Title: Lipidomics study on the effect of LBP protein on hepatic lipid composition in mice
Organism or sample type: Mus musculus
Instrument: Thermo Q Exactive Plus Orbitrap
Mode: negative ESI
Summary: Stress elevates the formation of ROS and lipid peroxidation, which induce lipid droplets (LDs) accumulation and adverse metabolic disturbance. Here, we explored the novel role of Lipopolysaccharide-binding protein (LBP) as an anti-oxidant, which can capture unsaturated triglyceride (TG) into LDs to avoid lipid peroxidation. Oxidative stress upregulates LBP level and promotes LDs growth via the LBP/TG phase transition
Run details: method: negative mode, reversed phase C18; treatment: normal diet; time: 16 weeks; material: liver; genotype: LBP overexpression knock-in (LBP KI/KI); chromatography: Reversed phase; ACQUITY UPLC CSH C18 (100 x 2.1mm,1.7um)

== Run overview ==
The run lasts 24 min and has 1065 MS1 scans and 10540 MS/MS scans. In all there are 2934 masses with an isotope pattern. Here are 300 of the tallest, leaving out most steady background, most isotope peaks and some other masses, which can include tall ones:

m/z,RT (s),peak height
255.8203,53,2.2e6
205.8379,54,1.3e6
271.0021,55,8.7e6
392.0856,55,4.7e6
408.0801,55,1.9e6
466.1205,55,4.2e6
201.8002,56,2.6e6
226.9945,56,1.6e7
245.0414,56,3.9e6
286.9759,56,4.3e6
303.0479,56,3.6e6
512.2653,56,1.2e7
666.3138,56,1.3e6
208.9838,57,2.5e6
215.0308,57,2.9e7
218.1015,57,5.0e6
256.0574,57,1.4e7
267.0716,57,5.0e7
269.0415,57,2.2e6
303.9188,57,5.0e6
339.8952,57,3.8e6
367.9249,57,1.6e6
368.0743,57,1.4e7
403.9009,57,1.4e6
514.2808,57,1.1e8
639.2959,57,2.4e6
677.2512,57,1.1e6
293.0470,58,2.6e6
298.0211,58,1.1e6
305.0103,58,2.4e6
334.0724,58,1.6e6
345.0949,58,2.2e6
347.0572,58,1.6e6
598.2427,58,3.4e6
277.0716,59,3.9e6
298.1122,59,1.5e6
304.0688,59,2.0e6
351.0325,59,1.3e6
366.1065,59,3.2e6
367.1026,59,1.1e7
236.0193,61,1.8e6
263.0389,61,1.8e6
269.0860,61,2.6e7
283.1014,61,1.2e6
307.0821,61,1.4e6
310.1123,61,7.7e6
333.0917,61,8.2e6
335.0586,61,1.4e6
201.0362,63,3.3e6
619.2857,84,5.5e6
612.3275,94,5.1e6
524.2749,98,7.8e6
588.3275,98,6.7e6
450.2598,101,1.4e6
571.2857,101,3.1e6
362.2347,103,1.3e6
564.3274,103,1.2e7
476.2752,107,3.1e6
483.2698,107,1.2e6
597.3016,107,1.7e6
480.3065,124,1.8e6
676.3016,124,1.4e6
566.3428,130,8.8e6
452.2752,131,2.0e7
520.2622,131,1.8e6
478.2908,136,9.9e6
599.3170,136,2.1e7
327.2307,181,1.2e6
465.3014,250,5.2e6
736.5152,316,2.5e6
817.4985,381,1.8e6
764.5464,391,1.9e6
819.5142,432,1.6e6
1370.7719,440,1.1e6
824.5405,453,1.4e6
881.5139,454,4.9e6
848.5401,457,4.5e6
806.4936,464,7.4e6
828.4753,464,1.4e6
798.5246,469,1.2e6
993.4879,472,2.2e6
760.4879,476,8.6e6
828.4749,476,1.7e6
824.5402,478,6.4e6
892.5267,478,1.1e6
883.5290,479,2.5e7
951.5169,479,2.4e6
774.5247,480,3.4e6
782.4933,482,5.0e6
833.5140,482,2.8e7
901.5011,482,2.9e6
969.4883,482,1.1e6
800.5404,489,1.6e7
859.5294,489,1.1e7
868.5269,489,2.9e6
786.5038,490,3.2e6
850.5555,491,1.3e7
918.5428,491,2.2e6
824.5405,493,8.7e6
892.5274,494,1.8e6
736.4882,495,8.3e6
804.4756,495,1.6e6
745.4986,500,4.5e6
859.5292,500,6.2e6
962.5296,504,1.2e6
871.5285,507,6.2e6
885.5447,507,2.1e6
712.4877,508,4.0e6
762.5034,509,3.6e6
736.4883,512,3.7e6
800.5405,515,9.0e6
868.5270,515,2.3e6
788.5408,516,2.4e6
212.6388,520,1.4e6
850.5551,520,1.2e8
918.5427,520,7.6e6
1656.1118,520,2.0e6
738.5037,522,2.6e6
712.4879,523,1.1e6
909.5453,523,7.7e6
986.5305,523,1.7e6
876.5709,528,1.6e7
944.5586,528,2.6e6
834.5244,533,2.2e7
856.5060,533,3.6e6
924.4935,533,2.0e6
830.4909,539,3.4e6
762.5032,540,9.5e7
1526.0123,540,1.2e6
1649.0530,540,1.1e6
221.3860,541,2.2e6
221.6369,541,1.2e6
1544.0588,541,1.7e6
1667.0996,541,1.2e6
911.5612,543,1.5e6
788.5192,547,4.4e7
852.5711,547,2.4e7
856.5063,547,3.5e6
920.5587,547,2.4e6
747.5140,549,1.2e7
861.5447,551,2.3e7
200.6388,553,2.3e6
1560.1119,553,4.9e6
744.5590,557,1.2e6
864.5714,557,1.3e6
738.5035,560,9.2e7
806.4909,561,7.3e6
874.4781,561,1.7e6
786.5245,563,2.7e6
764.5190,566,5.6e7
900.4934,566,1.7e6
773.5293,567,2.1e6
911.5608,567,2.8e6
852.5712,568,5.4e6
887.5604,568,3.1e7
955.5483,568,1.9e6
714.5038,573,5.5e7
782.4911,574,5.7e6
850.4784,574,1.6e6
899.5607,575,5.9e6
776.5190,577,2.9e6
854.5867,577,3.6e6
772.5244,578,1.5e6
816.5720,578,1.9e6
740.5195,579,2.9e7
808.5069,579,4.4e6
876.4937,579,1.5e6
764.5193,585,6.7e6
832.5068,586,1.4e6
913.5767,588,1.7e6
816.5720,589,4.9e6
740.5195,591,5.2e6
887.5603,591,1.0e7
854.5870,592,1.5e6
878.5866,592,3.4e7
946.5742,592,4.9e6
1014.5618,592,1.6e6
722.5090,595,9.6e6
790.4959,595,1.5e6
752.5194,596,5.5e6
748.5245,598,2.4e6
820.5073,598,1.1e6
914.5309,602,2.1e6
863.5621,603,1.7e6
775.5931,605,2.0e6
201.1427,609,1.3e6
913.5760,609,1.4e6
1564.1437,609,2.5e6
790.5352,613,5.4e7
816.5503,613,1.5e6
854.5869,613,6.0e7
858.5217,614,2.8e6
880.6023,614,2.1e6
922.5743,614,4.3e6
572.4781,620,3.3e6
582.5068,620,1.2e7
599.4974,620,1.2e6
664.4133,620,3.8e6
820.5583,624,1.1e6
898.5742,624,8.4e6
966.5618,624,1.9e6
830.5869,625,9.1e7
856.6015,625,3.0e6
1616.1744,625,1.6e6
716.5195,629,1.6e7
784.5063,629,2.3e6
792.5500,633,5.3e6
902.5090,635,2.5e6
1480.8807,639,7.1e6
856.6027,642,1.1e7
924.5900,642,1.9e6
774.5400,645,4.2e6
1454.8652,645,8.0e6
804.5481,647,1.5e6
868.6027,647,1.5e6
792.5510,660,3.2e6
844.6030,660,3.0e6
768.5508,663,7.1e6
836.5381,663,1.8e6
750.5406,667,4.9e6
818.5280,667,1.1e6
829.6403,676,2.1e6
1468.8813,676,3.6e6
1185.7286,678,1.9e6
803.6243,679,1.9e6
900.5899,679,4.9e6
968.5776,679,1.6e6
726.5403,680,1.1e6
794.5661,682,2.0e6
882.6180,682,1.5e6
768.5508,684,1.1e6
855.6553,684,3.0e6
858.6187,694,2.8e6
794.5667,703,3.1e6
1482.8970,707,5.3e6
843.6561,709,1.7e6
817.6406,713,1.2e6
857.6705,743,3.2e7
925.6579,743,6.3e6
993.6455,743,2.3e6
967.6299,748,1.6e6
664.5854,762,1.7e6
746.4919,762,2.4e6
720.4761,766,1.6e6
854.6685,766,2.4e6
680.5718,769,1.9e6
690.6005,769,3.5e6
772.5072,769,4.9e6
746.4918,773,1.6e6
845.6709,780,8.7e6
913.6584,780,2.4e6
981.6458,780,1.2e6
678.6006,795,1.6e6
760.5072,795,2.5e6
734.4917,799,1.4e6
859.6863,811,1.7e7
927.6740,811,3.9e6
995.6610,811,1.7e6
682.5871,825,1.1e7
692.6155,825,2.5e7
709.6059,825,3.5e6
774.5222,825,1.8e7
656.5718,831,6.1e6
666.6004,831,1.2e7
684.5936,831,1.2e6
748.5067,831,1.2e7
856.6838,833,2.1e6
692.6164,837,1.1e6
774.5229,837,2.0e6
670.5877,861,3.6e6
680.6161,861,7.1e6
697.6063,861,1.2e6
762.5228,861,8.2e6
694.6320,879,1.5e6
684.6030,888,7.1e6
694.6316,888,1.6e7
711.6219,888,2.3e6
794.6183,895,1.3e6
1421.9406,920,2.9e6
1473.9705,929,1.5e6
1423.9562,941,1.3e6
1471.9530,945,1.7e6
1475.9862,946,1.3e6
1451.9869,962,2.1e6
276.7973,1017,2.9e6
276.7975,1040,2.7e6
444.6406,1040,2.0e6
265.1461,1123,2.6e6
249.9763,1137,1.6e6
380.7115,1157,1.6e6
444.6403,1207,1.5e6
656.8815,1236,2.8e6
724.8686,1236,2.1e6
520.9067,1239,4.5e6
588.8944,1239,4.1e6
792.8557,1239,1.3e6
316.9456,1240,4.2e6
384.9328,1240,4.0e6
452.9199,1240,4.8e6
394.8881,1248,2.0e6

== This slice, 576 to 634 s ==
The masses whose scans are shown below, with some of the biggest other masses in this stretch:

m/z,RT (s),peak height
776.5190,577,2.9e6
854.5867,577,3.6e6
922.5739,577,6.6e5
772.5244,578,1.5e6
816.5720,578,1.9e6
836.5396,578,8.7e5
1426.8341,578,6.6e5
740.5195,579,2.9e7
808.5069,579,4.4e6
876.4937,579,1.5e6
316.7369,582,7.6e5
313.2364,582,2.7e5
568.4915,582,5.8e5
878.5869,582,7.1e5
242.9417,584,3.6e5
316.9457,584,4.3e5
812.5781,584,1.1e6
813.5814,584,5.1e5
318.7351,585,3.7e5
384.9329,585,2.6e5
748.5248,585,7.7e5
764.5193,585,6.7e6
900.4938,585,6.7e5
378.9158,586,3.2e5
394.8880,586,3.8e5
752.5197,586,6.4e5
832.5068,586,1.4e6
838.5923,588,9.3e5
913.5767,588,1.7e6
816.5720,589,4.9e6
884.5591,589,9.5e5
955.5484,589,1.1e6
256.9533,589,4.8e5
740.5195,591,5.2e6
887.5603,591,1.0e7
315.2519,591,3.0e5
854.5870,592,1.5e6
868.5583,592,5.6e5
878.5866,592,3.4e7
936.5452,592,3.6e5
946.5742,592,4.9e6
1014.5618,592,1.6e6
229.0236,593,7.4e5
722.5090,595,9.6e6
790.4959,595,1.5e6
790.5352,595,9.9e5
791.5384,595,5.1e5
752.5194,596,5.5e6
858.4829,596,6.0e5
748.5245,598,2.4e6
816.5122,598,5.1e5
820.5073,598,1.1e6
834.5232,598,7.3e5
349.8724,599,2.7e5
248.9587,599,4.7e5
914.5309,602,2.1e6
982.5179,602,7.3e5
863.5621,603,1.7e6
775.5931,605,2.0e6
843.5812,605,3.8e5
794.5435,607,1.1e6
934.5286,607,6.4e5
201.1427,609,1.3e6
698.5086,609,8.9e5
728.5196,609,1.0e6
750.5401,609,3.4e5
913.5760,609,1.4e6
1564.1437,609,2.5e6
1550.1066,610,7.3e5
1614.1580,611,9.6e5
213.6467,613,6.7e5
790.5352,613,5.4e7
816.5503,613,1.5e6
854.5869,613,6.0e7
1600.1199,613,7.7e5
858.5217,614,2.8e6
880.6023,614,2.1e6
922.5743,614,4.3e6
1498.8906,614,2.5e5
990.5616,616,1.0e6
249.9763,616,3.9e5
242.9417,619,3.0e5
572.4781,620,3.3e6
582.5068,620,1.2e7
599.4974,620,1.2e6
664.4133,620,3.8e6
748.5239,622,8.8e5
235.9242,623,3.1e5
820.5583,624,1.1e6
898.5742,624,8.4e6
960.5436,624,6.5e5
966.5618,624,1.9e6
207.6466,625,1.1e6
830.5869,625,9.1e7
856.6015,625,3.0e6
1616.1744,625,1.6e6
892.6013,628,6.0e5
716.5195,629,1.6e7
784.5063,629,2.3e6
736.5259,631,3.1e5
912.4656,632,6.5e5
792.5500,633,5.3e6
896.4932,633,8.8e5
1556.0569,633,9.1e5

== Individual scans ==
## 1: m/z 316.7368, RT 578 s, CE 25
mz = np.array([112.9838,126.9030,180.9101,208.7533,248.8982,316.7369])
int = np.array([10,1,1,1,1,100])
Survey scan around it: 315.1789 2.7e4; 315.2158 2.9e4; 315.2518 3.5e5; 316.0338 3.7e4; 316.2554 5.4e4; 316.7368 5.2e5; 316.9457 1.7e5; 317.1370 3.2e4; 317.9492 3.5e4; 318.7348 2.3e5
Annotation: Reads as inorganic or metal-containing ion. Confidence 0.80.

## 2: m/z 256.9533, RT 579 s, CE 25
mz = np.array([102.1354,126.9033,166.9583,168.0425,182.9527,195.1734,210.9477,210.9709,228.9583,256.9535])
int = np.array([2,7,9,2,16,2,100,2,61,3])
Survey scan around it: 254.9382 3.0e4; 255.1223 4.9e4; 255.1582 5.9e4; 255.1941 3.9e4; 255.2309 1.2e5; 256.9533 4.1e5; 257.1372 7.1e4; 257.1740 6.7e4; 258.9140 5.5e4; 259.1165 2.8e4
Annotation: Reads as inorganic or metal-containing ion. Confidence 0.80.

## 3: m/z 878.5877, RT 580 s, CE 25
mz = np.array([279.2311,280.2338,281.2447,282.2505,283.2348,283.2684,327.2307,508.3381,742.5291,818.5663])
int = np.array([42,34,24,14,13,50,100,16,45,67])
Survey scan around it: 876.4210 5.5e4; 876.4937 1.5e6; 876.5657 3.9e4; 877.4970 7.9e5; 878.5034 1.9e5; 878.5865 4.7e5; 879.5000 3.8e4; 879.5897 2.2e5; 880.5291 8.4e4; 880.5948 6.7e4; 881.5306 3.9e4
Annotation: Likely the lipid PC 40:6 (C48H84NO8P, [M+HCOO]-). Confidence 0.86.
Peak assignments: 818.5663: C47H81NO8P-; 742.5291: C48H73NO3P-; 327.2307: C22H31O2-; 279.2311: C18H31O2-

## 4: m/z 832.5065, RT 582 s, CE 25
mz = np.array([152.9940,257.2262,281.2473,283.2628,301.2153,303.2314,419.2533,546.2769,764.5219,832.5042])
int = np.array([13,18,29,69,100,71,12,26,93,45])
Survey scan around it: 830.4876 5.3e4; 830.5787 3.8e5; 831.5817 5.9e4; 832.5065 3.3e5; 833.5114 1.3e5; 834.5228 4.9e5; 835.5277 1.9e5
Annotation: Likely the lipid PE 38:5 (C43H76NO8P, [M-H+HCOONa]-). Another ion of the same compound would help confirm this. Confidence 0.88.
Peak assignments: 832.5042: C44H76NNaO10P- precursor; 546.2769: C24H46NNaO9P-; 303.2314: C20H31O2-; 301.2153: C20H29O2-; 283.2628: C18H35O2-; 281.2473: C18H33O2-; 257.2262: C19H29-

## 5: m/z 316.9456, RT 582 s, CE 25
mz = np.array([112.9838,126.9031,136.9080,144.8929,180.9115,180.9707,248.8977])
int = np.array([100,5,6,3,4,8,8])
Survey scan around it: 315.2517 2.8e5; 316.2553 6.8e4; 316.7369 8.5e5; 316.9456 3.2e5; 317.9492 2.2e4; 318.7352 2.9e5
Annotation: Reads as inorganic or metal-containing ion. Confidence 0.80. The spectrum may be mixed.

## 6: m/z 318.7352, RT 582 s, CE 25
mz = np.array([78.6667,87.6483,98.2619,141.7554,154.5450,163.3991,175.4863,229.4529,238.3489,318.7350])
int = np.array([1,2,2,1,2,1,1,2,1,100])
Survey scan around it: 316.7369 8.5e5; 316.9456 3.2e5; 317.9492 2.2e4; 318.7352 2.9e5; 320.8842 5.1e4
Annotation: Reads as inorganic or metal-containing ion. This scan alone may not settle the call. Confidence 0.78.

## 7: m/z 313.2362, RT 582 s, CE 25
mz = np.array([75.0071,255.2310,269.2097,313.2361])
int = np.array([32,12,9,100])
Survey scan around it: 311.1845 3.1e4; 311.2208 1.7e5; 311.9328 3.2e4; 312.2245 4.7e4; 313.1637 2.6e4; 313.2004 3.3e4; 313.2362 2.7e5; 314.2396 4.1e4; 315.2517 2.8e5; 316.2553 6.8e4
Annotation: Likely formula C18H34O4 ([M-H]-, ion C18H33O4-).

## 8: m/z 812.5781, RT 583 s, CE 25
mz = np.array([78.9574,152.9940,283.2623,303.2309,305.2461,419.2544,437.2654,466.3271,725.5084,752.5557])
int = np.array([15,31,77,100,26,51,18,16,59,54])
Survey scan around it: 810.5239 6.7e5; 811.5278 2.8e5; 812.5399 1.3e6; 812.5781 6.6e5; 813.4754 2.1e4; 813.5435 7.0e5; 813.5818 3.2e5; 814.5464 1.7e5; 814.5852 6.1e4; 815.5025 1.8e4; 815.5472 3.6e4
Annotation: Likely formula C44H82NO7P ([M+HCOO]-, ion C45H83NO9P-). Confidence 0.94.
Peak assignments: 752.5557: C43H79NO7P-; 725.5084: C41H74O8P-; 466.3271: C23H49NO6P-; 419.2544: C21H40O6P-; 305.2461: C20H33O2-; 303.2309: C20H31O2-; 283.2623: C18H35O2-; 152.9940: C3H6O5P-

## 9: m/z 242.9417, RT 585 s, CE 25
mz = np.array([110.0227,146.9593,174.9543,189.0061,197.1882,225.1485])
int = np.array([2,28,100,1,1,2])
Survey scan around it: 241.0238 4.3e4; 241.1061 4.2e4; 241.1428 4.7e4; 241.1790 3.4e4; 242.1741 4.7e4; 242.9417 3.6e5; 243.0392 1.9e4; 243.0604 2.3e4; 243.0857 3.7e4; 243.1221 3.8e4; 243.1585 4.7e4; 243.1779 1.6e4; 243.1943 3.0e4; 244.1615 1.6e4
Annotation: Reads as inorganic or metal-containing ion. This scan alone may not settle the call. Confidence 0.78.

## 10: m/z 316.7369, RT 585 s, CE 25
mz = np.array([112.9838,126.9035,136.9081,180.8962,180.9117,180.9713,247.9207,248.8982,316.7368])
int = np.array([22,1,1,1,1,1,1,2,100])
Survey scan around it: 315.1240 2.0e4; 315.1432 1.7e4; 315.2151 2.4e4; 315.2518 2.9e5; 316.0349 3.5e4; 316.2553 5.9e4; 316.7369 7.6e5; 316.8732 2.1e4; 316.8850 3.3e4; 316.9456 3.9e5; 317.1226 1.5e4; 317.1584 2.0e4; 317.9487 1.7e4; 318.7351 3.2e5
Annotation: Reads as inorganic or metal-containing ion. Confidence 0.80.

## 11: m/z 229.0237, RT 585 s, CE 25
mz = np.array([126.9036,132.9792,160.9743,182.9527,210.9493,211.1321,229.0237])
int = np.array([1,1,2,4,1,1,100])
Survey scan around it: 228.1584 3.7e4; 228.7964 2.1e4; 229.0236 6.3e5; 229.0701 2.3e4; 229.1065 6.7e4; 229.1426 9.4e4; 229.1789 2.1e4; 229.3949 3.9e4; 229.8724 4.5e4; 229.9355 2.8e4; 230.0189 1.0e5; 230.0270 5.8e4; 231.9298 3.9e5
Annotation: Reads as inorganic or metal-containing ion. Confidence 0.80.

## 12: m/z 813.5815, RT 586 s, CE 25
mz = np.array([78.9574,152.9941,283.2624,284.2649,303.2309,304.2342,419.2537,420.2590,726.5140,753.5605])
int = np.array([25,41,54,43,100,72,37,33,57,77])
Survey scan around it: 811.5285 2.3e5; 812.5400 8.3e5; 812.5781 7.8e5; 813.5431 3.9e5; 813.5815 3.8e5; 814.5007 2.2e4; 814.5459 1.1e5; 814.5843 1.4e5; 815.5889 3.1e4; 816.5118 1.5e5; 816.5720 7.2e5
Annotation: Likely the lipid PC O-36:4 (C44H82NO7P, [M+HCOO]-). What was isolated is the M+1 isotope of that ion. Confidence 0.89. The spectrum may be mixed.

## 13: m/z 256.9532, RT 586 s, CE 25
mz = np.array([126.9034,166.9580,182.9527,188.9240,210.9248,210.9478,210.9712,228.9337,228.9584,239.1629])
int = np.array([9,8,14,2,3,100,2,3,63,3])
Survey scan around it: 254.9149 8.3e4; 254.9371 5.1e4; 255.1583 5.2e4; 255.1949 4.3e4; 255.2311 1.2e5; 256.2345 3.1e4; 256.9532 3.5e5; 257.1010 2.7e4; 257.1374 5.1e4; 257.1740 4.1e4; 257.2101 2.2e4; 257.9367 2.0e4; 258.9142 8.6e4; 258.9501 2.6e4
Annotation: Reads as inorganic or metal-containing ion. Confidence 0.80.

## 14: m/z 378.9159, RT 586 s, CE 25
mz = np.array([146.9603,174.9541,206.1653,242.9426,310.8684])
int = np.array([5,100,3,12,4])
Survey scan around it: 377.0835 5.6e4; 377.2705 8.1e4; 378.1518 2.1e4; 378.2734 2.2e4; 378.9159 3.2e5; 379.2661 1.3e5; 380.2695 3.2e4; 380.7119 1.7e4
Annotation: Reads as inorganic or metal-containing ion. Confidence 0.80.

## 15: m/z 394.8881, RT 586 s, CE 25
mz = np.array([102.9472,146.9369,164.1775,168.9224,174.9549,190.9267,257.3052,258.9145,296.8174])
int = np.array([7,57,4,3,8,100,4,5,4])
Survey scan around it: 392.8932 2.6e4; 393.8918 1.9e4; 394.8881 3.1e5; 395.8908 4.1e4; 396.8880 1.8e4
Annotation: Reads as inorganic or metal-containing ion. Confidence 0.80.

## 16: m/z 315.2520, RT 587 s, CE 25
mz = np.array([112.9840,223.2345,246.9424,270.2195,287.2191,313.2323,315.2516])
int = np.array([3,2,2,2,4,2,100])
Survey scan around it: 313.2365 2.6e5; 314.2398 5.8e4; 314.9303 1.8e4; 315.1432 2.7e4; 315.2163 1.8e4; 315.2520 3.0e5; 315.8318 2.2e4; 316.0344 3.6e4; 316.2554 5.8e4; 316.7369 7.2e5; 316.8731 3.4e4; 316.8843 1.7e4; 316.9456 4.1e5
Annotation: Composition C18H35O4-; not identified further. This scan alone may not settle the call.

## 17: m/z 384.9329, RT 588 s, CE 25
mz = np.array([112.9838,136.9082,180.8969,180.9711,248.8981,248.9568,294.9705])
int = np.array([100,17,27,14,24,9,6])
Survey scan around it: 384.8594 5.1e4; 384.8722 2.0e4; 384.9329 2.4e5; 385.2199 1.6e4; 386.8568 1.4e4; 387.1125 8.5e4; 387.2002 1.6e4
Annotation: Reads as inorganic or metal-containing ion. Confidence 0.80.

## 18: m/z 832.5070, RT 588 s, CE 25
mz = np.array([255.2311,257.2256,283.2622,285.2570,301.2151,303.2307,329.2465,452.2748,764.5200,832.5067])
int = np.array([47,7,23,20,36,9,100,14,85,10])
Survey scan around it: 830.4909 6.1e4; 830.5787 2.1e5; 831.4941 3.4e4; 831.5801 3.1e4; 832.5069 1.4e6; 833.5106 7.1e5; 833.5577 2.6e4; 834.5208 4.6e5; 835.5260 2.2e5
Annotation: Likely the lipid PE 38:5 (C43H76NO8P, [M-H+HCOONa]-). Another ion of the same compound would help confirm this. Confidence 0.84.
Peak assignments: 832.5067: C44H76NNaO10P- precursor; 764.5200: C43H75NO8P-; 329.2465: C22H33O2-; 303.2307: C20H31O2-; 301.2151: C20H29O2-; 285.2570: C21H33-; 283.2622: C18H35O2-; 257.2256: C19H29-; 255.2311: C16H31O2-

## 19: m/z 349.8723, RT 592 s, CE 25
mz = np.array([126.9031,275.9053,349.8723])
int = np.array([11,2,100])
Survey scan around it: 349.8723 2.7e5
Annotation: Reads as inorganic or metal-containing ion. This scan alone may not settle the call. Confidence 0.78.

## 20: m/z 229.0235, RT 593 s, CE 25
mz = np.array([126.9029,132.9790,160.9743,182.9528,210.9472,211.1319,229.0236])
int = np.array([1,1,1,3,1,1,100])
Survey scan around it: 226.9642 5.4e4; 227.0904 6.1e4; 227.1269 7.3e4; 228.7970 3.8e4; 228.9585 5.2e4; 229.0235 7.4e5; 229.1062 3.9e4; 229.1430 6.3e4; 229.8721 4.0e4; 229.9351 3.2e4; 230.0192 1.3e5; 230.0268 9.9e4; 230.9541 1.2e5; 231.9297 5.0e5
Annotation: Reads as inorganic or metal-containing ion. Confidence 0.80.

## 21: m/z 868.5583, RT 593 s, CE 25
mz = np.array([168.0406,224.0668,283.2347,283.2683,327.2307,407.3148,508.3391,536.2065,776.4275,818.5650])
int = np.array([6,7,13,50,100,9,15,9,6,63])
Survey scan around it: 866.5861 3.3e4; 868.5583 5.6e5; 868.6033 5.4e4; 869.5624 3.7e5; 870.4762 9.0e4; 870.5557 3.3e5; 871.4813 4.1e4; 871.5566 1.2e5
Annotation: Likely the lipid PC 40:6 (C48H84NO8P, [M+Cl]-).

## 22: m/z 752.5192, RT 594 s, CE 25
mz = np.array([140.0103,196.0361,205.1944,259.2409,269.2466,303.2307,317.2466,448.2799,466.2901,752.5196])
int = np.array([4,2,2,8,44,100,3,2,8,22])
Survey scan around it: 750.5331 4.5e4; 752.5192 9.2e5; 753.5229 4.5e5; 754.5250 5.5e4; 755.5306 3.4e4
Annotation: Lipid: PE 17:0_20:4 (C42H76NO8P, [M-H]-). Chain lengths come from the fragments; sn-positions and double-bond positions are open.
Peak assignments: 752.5196: C42H75NO8P- precursor; 466.2901: C22H45NO7P-; 303.2307: C20H31O2-; 269.2466: C17H33O2-; 259.2409: C19H31-

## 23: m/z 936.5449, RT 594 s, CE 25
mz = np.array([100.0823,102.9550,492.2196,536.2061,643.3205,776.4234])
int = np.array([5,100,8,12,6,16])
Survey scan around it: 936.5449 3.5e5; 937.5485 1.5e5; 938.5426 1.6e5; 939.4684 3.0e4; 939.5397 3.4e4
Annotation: Best ion formula, uncertain: C49H85ClNNaO10P-. Another ion of the same compound would help confirm this. Confidence 0.65.
Peak assignments: 776.4234: C39H68ClNO10P-; 102.9550: HNaO3P-

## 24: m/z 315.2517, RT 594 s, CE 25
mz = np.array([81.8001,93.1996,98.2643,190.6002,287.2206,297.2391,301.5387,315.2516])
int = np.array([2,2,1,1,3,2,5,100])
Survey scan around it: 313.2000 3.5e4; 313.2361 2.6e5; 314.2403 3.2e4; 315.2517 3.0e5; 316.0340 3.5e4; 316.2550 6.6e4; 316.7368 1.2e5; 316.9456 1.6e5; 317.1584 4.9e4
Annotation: Best ion formula, uncertain: C18H35O4-. This scan alone may not settle the call.

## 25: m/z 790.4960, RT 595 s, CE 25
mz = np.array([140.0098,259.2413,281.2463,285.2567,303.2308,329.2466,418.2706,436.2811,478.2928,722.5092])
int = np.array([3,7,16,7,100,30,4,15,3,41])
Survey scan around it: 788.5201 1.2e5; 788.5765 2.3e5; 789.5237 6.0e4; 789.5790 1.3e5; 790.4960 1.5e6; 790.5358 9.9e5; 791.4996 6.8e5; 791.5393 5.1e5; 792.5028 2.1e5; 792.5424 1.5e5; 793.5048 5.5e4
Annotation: Likely the lipid PE O-36:5 (C41H74NO7P, [M-H+HCOONa]-). Another ion of the same compound would help confirm this. Confidence 0.82.
Peak assignments: 722.5092: C41H73NO7P-; 329.2466: C22H33O2-; 303.2308: C20H31O2-; 285.2567: C21H33-; 281.2463: C18H33O2-; 259.2413: C19H31-

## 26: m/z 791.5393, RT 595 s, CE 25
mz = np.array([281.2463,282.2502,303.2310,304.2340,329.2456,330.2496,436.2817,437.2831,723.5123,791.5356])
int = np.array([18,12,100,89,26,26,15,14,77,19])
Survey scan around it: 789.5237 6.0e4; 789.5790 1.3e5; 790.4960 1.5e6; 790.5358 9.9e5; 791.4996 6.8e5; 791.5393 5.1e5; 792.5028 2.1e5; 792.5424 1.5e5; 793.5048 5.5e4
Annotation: Composition C45H77NO8P-; not identified further. What was isolated is the M+1 isotope of that ion. The spectrum may be mixed.

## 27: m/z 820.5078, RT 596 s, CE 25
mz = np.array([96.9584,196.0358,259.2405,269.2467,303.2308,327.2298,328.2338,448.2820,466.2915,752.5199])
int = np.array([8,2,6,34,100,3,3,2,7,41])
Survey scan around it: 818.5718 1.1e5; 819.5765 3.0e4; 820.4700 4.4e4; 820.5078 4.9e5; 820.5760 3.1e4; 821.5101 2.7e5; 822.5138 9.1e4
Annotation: Elutes with scan 22, and together they fit one molecule, C42H76NO8P, as [M-H]- there and [M-H+HCOONa]- here. So this ion is probably C43H76NNaO10P-.
Peak assignments: 752.5199: C42H75NO8P-; 303.2308: C20H31O2-; 269.2467: C17H33O2-; 259.2405: C19H31-

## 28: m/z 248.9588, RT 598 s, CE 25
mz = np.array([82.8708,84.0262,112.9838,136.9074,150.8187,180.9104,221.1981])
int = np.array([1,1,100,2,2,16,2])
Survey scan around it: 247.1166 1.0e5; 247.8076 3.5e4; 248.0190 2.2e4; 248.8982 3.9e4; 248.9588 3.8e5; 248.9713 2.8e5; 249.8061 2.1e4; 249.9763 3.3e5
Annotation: Reads as inorganic or metal-containing ion. This scan alone may not settle the call. Confidence 0.78.

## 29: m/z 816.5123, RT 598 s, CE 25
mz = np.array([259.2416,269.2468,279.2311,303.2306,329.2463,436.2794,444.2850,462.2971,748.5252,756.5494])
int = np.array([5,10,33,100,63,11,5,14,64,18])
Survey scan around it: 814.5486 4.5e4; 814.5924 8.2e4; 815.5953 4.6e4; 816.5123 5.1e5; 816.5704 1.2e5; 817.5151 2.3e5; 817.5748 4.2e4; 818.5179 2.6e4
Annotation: Likely the lipid PE O-38:6 (C43H76NO7P, [M-H+HCOONa]-). Another ion of the same compound would help confirm this. Confidence 0.88.
Peak assignments: 748.5252: C43H75NO7P-; 329.2463: C22H33O2-; 303.2306: C20H31O2-; 279.2311: C18H31O2-; 269.2468: C17H33O2-; 259.2416: C19H31-

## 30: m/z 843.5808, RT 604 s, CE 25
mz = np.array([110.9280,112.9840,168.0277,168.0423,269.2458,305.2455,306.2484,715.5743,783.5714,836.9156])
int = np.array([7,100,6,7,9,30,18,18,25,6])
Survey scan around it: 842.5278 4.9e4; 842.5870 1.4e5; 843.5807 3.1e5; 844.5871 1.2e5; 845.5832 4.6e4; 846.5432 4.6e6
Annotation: Best ion formula, uncertain: C43H85N2NaO10P-. Another ion of the same compound would help confirm this. Confidence 0.66.
Peak assignments: 305.2455: C20H33O2-; 269.2458: C17H33O2-; 112.9840: C2H2NaO4-

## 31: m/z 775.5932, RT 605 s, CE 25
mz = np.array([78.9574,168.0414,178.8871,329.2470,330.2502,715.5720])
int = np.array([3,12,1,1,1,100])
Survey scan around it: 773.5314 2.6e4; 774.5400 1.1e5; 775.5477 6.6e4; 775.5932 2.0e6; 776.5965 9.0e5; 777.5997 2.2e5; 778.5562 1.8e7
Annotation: Fragments are those of a sphingomyelin. Mass fits SM 36:1;O2, C41H83N2O6P, as [M+HCOO]-.
Peak assignments: 715.5720: C40H80N2O6P-; 168.0414: C4H11NO4P-

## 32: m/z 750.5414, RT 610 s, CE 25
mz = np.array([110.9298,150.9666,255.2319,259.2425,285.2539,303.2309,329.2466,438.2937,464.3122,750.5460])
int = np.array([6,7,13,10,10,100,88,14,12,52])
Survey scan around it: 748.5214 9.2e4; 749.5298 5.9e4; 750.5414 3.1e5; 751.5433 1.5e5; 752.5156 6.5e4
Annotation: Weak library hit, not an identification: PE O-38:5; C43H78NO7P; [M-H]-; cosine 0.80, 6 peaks.

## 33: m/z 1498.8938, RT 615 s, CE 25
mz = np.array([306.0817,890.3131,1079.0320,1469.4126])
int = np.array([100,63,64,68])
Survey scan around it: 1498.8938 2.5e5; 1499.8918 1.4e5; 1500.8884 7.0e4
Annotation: Best ion formula, uncertain: C73H132N3O28-. Another ion of the same compound would help confirm this.

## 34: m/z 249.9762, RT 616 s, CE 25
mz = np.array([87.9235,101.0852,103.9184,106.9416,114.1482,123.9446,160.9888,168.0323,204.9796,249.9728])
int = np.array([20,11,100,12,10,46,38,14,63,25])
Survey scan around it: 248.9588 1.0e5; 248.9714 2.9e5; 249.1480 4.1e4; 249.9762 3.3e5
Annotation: Reads as inorganic or metal-containing ion. Confidence 0.80.

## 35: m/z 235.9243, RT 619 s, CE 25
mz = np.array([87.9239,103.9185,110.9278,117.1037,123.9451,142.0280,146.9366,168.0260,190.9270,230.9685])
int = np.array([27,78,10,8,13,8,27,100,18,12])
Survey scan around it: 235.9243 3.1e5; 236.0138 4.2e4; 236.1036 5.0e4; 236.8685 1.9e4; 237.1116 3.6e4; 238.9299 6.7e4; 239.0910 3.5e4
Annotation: Reads as inorganic or metal-containing ion. Confidence 0.80.

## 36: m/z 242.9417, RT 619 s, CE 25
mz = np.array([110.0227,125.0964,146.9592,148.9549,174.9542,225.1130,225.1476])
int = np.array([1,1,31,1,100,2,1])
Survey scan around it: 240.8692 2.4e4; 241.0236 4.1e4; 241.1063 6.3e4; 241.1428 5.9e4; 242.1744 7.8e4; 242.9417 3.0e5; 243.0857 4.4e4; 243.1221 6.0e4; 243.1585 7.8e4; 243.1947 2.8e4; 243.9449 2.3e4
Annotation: Reads as inorganic or metal-containing ion. Confidence 0.80.

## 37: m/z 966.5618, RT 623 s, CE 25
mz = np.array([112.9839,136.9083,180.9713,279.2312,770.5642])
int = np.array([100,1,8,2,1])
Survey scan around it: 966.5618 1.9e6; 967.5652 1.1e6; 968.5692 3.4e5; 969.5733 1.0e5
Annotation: Best ion formula, uncertain: C49H86NNaO14P-. Another ion of the same compound would help confirm this. Confidence 0.56.
Peak assignments: 112.9839: C2H2NaO4-

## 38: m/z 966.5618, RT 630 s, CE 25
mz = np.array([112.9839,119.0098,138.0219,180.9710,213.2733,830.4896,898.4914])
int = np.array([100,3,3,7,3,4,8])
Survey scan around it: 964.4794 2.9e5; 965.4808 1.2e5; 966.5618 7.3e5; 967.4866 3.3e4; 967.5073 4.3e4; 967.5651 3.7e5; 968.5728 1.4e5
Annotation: Best ion formula, uncertain: C49H86NNaO14P-. Another ion of the same compound would help confirm this. Confidence 0.64.
Peak assignments: 112.9839: C2H2NaO4-

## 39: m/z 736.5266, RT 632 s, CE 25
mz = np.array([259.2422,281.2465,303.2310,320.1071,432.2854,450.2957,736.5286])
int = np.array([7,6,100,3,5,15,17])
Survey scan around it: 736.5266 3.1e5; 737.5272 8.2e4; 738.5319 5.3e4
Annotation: Best ion formula, uncertain: C42H75NO7P-.
Peak assignments: 736.5286: C42H75NO7P- precursor; 450.2957: C22H45NO6P-; 432.2854: C22H43NO5P-; 303.2310: C20H31O2-; 281.2465: C18H33O2-; 259.2422: C19H31-

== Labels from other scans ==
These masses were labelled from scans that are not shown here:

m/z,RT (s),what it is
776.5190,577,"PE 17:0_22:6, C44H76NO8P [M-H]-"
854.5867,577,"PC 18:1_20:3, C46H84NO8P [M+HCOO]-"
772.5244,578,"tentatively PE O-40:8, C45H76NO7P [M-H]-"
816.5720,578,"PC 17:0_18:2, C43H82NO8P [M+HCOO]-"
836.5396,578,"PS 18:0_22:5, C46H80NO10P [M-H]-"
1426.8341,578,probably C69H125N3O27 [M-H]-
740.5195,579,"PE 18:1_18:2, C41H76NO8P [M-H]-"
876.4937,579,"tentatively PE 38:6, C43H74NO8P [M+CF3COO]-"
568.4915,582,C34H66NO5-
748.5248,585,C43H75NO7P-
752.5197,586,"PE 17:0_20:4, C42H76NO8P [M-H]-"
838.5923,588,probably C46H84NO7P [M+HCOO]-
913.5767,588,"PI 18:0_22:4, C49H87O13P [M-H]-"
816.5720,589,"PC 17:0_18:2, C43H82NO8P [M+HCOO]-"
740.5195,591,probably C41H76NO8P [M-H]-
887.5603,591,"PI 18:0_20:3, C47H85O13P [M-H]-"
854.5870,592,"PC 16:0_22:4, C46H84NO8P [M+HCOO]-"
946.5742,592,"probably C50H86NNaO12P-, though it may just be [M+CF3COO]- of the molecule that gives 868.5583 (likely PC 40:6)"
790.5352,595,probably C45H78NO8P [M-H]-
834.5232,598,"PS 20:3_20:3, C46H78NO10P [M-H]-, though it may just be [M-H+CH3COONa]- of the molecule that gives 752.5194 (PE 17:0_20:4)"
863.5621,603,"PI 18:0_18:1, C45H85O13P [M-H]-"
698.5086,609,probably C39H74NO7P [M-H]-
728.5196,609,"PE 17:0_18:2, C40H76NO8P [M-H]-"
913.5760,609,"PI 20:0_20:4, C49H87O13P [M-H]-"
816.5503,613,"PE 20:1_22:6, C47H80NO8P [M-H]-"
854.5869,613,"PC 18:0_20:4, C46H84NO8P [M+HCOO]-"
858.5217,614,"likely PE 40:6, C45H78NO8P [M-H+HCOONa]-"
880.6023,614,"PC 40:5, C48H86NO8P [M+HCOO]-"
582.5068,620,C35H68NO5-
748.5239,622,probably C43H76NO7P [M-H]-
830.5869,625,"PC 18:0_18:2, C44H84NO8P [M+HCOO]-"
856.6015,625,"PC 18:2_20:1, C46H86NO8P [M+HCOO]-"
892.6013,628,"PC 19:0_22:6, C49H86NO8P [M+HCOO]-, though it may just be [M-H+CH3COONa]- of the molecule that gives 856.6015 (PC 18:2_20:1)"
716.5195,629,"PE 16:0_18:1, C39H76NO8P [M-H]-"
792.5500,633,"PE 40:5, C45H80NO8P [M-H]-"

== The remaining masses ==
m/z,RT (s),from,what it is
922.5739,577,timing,probably [M+HCOO+HCOONa]- of the molecule that gives 854.5867 (PC 18:1_20:3)
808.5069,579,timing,probably [M-H+HCOONa]- of the molecule that gives 740.5195 (PE 18:1_18:2)
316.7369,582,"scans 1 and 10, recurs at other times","probably an inorganic or metal-containing ion (perhaps background, or a peak's tail)"
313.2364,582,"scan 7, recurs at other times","probably C18H34O4 [M-H]- (perhaps background, or a peak's tail)"
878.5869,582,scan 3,"likely PC 40:6, C48H84NO8P [M+HCOO]-"
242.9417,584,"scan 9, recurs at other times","probably an inorganic or metal-containing ion (perhaps background, or a peak's tail)"
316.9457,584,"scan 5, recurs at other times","probably an inorganic or metal-containing ion (perhaps background, or a peak's tail)"
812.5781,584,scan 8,probably C44H82NO7P [M+HCOO]-
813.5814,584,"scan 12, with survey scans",probably an isotope peak of 812.5781
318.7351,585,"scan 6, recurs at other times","probably an inorganic or metal-containing ion (perhaps background, or a peak's tail)"
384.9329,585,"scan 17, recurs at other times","probably an inorganic or metal-containing ion (perhaps background, or a peak's tail)"
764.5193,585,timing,probably [M-H]- of the molecule that gives 832.5068 (likely PE 38:5)
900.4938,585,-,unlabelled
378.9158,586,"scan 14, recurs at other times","probably an inorganic or metal-containing ion (perhaps background, or a peak's tail)"
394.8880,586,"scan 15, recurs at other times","probably an inorganic or metal-containing ion (perhaps background, or a peak's tail)"
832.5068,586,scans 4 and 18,"likely PE 38:5, C43H76NO8P [M-H+HCOONa]-"
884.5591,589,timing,probably [M+HCOO+HCOONa]- of the molecule that gives 816.5720 (PC 17:0_18:2)
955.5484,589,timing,probably [M-H+HCOONa]- of the molecule that gives 887.5603 (PI 18:0_20:3)
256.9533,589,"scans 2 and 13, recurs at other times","probably an inorganic or metal-containing ion (perhaps background, or a peak's tail)"
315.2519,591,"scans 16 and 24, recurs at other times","probably C18H35O4- (perhaps background, or a peak's tail)"
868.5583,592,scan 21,"likely PC 40:6, C48H84NO8P [M+Cl]-"
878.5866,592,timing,probably [M+HCOO]- of the molecule that gives 868.5583 (likely PC 40:6)
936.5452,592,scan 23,tentatively C49H85ClNNaO10P-
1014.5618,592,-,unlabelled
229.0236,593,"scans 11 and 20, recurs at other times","probably an inorganic or metal-containing ion (perhaps background, or a peak's tail)"
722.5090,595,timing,probably [M-H]- of the molecule that gives 790.4959 (likely PE O-36:5)
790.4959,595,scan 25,"likely PE O-36:5, C41H74NO7P [M-H+HCOONa]-"
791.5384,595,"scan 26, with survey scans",probably an isotope peak of 790.5352
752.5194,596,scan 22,"PE 17:0_20:4, C42H76NO8P [M-H]-"
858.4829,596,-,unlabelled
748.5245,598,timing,probably [M-H]- of the molecule that gives 816.5122 (likely PE O-38:6)
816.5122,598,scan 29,"likely PE O-38:6, C43H76NO7P [M-H+HCOONa]-"
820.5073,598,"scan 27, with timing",probably [M-H+HCOONa]- of the molecule that gives 752.5194 (PE 17:0_20:4)
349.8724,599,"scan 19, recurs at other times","probably an inorganic or metal-containing ion (perhaps background, or a peak's tail)"
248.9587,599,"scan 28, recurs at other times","probably an inorganic or metal-containing ion (perhaps background, or a peak's tail)"
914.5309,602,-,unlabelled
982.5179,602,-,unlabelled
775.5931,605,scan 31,"SM 36:1;O2, C41H83N2O6P [M+HCOO]-"
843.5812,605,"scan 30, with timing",probably [M+HCOO+HCOONa]- of the molecule that gives 775.5931 (SM 36:1;O2)
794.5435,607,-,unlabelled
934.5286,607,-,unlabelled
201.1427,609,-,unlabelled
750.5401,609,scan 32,unlabelled
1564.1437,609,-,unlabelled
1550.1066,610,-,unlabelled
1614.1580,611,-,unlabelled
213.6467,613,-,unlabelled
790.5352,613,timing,probably [M-H]- of the molecule that gives 858.5217 (likely PE 40:6)
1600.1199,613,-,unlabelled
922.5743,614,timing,probably [M+HCOO+HCOONa]- of the molecule that gives 854.5869 (PC 18:0_20:4)
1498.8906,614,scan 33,tentatively C73H132N3O28-
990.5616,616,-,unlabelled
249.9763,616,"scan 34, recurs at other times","probably an inorganic or metal-containing ion (perhaps background, or a peak's tail)"
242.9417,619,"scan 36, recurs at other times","probably an inorganic or metal-containing ion (perhaps background, or a peak's tail)"
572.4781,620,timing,probably [M+Cl]- of the molecule that gives 582.5068 (C34H67NO3)
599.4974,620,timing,probably [M+NO3]- of the molecule that gives 582.5068 (C34H67NO3)
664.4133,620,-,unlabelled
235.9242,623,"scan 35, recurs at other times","probably an inorganic or metal-containing ion (perhaps background, or a peak's tail)"
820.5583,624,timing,probably [M+Cl]- of the molecule that gives 830.5869 (PC 18:0_18:2)
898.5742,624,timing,probably [M+HCOO+HCOONa]- of the molecule that gives 830.5869 (PC 18:0_18:2)
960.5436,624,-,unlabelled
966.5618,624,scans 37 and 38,tentatively C49H86NNaO14P-
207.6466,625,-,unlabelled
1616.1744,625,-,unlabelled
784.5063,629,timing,probably [M-H+HCOONa]- of the molecule that gives 716.5195 (PE 16:0_18:1)
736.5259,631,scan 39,tentatively C42H75NO7P-
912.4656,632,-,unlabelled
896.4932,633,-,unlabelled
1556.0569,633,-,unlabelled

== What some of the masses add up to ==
- At 577 s, 2 masses probably come from one molecule, PC 18:1_20:3 (C46H84NO8P): 854.5867 [M+HCOO]- and 922.5739 [M+HCOO+HCOONa]-.
- At 579 s, 2 masses probably come from one molecule, PE 18:1_18:2 (C41H76NO8P): 740.5195 [M-H]- and 808.5069 [M-H+HCOONa]-.
- At 586 s, 2 masses probably come from one molecule, likely PE 38:5 (C43H76NO8P): 832.5068 [M-H+HCOONa]- and 764.5193 [M-H]-.
- At 589 s, 2 masses probably come from one molecule, PC 17:0_18:2 (C43H82NO8P): 816.5720 [M+HCOO]- and 884.5591 [M+HCOO+HCOONa]-.
- At 591 s, 2 masses probably come from one molecule, PI 18:0_20:3 (C47H85O13P): 887.5603 [M-H]- and 955.5484 [M-H+HCOONa]-.
- At 592 s, 2 masses probably come from one molecule, likely PC 40:6 (C48H84NO8P): 868.5583 [M+Cl]- and 878.5866 [M+HCOO]-.
- At 595 s, 2 masses probably come from one molecule, likely PE O-36:5 (C41H74NO7P): 790.4959 [M-H+HCOONa]- and 722.5090 [M-H]-.
- At 596 s, 2 masses probably come from one molecule, PE 17:0_20:4 (C42H76NO8P): 752.5194 [M-H]- and 820.5073 [M-H+HCOONa]-.
- At 598 s, 2 masses probably come from one molecule, likely PE O-38:6 (C43H76NO7P): 816.5122 [M-H+HCOONa]- and 748.5245 [M-H]-.
- At 605 s, 2 masses probably come from one molecule, SM 36:1;O2 (C41H83N2O6P): 775.5931 [M+HCOO]- and 843.5812 [M+HCOO+HCOONa]-.
- At 613 s, 2 masses probably come from one molecule, PC 18:0_20:4 (C46H84NO8P): 854.5869 [M+HCOO]- and 922.5743 [M+HCOO+HCOONa]-.
- At 614 s, 2 masses probably come from one molecule, likely PE 40:6 (C45H78NO8P): 858.5217 [M-H+HCOONa]- and 790.5352 [M-H]-.
- At 620 s, 3 masses probably come from one molecule, C34H67NO3: 582.5068 [M+HCOO]-, 572.4781 [M+Cl]- and 599.4974 [M+NO3]-.
- At 625 s, 3 masses probably come from one molecule, PC 18:0_18:2 (C44H84NO8P): 830.5869 [M+HCOO]-, 820.5583 [M+Cl]- and 898.5742 [M+HCOO+HCOONa]-.
- At 629 s, 2 masses probably come from one molecule, PE 16:0_18:1 (C39H76NO8P): 716.5195 [M-H]- and 784.5063 [M-H+HCOONa]-.